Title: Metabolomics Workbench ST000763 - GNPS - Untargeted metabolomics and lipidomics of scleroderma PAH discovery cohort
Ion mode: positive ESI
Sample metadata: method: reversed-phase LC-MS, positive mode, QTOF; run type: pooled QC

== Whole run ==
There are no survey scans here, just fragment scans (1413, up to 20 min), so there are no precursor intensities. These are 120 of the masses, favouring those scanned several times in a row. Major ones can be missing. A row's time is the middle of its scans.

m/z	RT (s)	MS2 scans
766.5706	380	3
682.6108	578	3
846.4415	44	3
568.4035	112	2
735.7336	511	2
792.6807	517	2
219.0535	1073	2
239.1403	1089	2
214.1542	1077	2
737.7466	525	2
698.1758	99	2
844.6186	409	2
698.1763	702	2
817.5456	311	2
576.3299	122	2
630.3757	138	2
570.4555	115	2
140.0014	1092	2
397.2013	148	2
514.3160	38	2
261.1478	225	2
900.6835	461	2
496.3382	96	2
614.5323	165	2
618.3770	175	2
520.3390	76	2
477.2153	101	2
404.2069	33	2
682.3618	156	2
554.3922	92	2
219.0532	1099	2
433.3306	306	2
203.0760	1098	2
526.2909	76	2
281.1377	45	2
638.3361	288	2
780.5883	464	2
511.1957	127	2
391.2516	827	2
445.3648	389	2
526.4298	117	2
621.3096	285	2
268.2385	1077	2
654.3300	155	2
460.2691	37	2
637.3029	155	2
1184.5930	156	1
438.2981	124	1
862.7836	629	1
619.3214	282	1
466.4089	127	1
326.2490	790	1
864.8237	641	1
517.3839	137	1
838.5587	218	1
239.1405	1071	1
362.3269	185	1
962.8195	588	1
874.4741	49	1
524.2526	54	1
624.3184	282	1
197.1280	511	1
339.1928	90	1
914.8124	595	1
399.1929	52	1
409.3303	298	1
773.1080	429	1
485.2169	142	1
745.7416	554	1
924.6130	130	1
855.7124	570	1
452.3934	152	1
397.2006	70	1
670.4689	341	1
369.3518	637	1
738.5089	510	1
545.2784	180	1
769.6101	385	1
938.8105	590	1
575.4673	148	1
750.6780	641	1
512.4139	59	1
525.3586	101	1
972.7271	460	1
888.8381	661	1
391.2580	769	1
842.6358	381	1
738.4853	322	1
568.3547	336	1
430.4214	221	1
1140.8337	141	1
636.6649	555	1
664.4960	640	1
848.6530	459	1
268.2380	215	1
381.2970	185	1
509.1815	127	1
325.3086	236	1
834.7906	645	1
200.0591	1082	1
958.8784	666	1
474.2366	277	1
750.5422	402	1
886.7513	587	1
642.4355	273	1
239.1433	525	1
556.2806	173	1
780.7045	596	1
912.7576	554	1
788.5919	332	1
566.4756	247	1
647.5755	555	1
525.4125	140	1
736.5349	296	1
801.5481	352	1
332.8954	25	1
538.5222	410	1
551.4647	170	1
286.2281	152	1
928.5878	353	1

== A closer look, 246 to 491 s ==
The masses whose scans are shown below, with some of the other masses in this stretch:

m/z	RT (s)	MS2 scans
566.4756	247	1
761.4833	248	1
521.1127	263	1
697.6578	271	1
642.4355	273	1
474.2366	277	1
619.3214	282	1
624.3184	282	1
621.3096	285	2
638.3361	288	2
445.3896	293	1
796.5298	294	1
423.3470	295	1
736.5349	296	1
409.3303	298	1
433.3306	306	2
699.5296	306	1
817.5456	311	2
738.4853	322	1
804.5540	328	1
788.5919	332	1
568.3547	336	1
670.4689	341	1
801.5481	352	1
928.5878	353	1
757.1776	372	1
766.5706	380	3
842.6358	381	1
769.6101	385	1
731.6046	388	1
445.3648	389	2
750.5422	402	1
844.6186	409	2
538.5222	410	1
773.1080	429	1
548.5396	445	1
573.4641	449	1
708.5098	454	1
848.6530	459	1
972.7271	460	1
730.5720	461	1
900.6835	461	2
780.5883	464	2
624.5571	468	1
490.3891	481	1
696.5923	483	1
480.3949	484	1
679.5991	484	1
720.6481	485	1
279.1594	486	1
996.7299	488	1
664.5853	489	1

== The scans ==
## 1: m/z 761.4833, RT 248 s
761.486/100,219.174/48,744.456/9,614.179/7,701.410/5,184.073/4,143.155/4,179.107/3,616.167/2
Neutral losses: NH3 to 744.456. Low-mass fragments fit 143.155 C8H19N2+. Formula: undetermined. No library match.

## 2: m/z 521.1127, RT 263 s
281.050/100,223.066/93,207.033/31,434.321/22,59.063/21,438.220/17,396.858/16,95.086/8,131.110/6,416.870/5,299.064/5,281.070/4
Likely siloxane background ion.

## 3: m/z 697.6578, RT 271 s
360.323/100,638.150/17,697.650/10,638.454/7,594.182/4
The ion is C44H86N2NaO2+. This ion alone may not settle the call.
Peak formulas, by exact mass: m/z 360.323 C22H43NNaO+

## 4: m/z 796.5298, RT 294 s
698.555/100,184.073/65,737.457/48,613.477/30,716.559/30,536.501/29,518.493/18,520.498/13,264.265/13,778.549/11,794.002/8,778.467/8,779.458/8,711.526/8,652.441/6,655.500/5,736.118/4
Neutral losses: C3H9N to 737.457, H3PO4 to 698.555. Formula: undetermined. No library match.

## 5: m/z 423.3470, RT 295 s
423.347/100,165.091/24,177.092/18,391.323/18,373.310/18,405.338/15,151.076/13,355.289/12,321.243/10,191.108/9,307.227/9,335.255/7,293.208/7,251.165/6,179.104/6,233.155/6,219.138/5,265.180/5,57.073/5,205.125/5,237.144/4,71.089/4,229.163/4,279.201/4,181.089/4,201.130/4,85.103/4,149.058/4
Best ion formula, uncertain: C26H47O4+.
Peak formulas, by exact mass: m/z 423.347 precursor; m/z 405.338 C26H45O3+ (loss of H2O); m/z 391.323 C25H43O3+ (loss of CH4O); m/z 373.310 C25H41O2+; m/z 321.243 C20H33O3+; m/z 307.227 C19H31O3+; m/z 265.180 C16H25O3+; m/z 251.165 C15H23O3+; m/z 219.138 C14H19O2+; m/z 191.108 C12H15O2+; m/z 177.092 C11H13O2+; m/z 165.091 C10H13O2+; m/z 151.076 C9H11O2+

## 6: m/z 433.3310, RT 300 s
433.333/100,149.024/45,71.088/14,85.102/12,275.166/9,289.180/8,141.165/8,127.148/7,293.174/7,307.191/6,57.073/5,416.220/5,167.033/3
The ion is C27H45O4+. Class: Benzene and substituted derivatives.
Peak formulas, by exact mass: m/z 433.333 precursor; m/z 307.191 C18H27O4+; m/z 293.174 C17H25O4+; m/z 289.180 C18H25O3+; m/z 275.166 C17H23O3+; m/z 167.033 C8H7O4+; m/z 149.024 C8H5O3+; m/z 141.165 C10H21+; m/z 127.148 C9H19+; m/z 85.102 C6H13+

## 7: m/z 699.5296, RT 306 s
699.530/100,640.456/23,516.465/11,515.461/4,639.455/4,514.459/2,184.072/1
Tentatively the lipid SM 32:1;O2 (C37H75N2O6P, [M+Na]+). What was isolated is the M+2 isotope of that ion.

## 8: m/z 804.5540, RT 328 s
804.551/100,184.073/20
Lipid PC 38:7 (C46H78NO8P, [M+H]+); chains and positions are not fixed.
Peak formulas, by exact mass: m/z 804.551 precursor; m/z 184.073 C5H15NO4P+

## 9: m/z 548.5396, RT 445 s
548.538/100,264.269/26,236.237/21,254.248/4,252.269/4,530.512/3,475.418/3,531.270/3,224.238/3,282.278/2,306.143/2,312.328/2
ceramide; Cer 36:1;O2; C36H71NO3; [M+H-H2O]+.
Peak formulas, by exact mass: m/z 548.538 precursor; m/z 312.328 C20H42NO+; m/z 282.278 C18H36NO+; m/z 264.269 C18H34N+; m/z 254.248 C16H32NO+; m/z 252.269 C17H34N+; m/z 236.237 C16H30N+; m/z 224.238 C15H30N+

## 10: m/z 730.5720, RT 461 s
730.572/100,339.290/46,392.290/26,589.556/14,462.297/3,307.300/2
The ion is C41H81NO7P+. Class: Glycerophospholipids.
Peak formulas, by exact mass: m/z 730.572 precursor; m/z 589.556 C39H73O3+; m/z 462.297 C23H45NO6P+; m/z 392.290 C24H40O4+•; m/z 339.290 C21H39O3+; m/z 307.300 C21H39O+

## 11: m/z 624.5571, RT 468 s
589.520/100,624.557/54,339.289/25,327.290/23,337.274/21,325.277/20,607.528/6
The ion is C38H74NO5+. Class: Glycerolipids.
Peak formulas, by exact mass: m/z 624.557 precursor; m/z 607.528 C38H71O5+ (loss of NH3); m/z 589.520 C38H69O4+ (loss of H2O + NH3); m/z 339.289 C21H39O3+; m/z 337.274 C21H37O3+; m/z 327.290 C20H39O3+; m/z 325.277 C23H35N+•

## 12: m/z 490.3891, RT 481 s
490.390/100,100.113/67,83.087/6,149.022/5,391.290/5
Ion C30H52NO4+, likely [M+H]+ of C30H51NO4; structure open.
Peak formulas, by exact mass: m/z 490.390 precursor; m/z 100.113 C6H14N+

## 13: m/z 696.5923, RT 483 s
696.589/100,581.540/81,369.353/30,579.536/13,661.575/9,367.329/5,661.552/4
Best ion formula, uncertain: C45H78NO4+.
Peak formulas, by exact mass: m/z 696.589 precursor; m/z 661.552 C45H73O3+ (loss of H2O + NH3); m/z 579.536 C37H71O4+; m/z 369.353 C27H45+

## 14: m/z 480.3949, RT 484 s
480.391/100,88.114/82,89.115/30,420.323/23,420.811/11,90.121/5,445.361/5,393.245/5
Best ion formula, uncertain: C29H52NO4+. What was isolated is the M+2 isotope of that ion.

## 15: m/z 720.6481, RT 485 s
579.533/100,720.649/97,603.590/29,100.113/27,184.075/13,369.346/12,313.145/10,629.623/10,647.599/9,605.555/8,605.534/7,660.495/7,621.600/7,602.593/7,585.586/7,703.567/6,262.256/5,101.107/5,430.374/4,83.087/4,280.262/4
Best ion formula, uncertain: C45H86NO5+. A better scan would help confirm this.
Peak formulas, by exact mass: m/z 720.649 precursor; m/z 647.599 C42H79O4+ (loss of C3H7NO); m/z 629.623 C43H81O2+ (loss of C2H5NO3); m/z 621.600 C44H77O+; m/z 603.590 C44H75+; m/z 579.533 C37H71O4+; m/z 280.262 C18H34NO+; m/z 100.113 C6H14N+; m/z 83.087 C6H11+

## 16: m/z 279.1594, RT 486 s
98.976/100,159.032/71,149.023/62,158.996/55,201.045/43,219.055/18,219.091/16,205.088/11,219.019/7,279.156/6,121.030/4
Best ion formula, uncertain: C16H23O4+. May be an in-source fragment. Some main peaks are unassigned, so the spectrum may be mixed.

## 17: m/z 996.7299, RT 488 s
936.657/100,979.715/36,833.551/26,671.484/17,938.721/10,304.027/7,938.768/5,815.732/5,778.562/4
Lipid Hex2Cer 42:1;O2 (C54H103NO13, [M+Na]+); chains and positions are not fixed. This ion alone may not settle the call.
Peak formulas, by exact mass: m/z 938.721 C52H101NNaO11+ (loss of C2H2O2); m/z 815.732 C49H99O8+; m/z 778.562 C39H81NNaO12+; m/z 304.027 C8H11NNaO10+

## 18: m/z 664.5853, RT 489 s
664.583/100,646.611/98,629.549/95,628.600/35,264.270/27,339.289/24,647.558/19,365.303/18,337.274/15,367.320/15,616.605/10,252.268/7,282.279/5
The ion is C41H78NO5+. Class: Glycerolipids.
Peak formulas, by exact mass: m/z 664.583 precursor; m/z 647.558 C41H75O5+ (loss of NH3); m/z 629.549 C41H73O4+ (loss of H2O + NH3); m/z 367.320 C23H43O3+; m/z 365.303 C23H41O3+; m/z 339.289 C21H39O3+; m/z 337.274 C21H37O3+; m/z 282.279 C18H36NO+; m/z 264.270 C18H34N+; m/z 252.268 C17H34N+

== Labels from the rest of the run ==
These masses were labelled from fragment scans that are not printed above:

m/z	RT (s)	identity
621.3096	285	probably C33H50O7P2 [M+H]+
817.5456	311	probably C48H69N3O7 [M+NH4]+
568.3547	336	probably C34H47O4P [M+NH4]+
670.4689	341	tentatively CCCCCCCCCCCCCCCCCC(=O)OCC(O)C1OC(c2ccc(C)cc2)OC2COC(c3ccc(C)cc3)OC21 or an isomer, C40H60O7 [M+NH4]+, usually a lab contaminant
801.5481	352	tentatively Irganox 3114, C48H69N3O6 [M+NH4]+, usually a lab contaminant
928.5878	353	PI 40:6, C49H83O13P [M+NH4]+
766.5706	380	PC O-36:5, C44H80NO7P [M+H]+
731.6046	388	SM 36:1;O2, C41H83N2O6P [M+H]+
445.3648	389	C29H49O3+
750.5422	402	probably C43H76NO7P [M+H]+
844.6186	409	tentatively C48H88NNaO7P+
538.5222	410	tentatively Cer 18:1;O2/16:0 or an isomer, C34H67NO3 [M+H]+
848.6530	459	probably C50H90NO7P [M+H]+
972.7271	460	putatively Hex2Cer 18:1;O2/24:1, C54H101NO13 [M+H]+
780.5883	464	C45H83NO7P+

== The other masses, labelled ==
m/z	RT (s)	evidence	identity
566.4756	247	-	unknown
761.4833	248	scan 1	unknown
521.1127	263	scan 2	probably a siloxane background ion
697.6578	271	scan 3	probably C44H86N2NaO2+
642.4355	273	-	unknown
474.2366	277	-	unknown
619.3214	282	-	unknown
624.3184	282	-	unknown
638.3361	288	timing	probably [M+NH4]+ of the molecule that gives 621.3096 (C33H50O7P2)
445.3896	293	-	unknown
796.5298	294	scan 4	unknown
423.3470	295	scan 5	tentatively C26H47O4+
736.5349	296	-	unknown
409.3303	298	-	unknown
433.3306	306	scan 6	C27H45O4+
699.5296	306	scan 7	perhaps an isotope peak of C37H75N2NaO6P+
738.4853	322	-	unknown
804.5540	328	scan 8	PC 38:7, C46H78NO8P [M+H]+
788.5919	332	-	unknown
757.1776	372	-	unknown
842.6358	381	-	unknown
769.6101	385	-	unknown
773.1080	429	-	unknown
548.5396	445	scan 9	Cer 36:1;O2, C36H71NO3 [M+H-H2O]+
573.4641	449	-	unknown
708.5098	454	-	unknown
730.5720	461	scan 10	C41H81NO7P+
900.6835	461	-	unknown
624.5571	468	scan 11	C38H74NO5+
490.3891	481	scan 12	probably C30H51NO4 [M+H]+
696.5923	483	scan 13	tentatively C45H78NO4+
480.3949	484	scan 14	perhaps an isotope peak of C29H52NO4+
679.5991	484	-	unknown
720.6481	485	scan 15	tentatively C45H86NO5+
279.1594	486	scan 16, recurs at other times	tentatively C16H23O4+ (the spectrum may be mixed) (perhaps background, or a peak's tail)
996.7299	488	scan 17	likely Hex2Cer 42:1;O2, C54H103NO13 [M+Na]+
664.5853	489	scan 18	C41H78NO5+

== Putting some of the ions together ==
- At 285 s, 2 masses probably come from one molecule, C33H50O7P2: 621.3096 [M+H]+ and 638.3361 [M+NH4]+.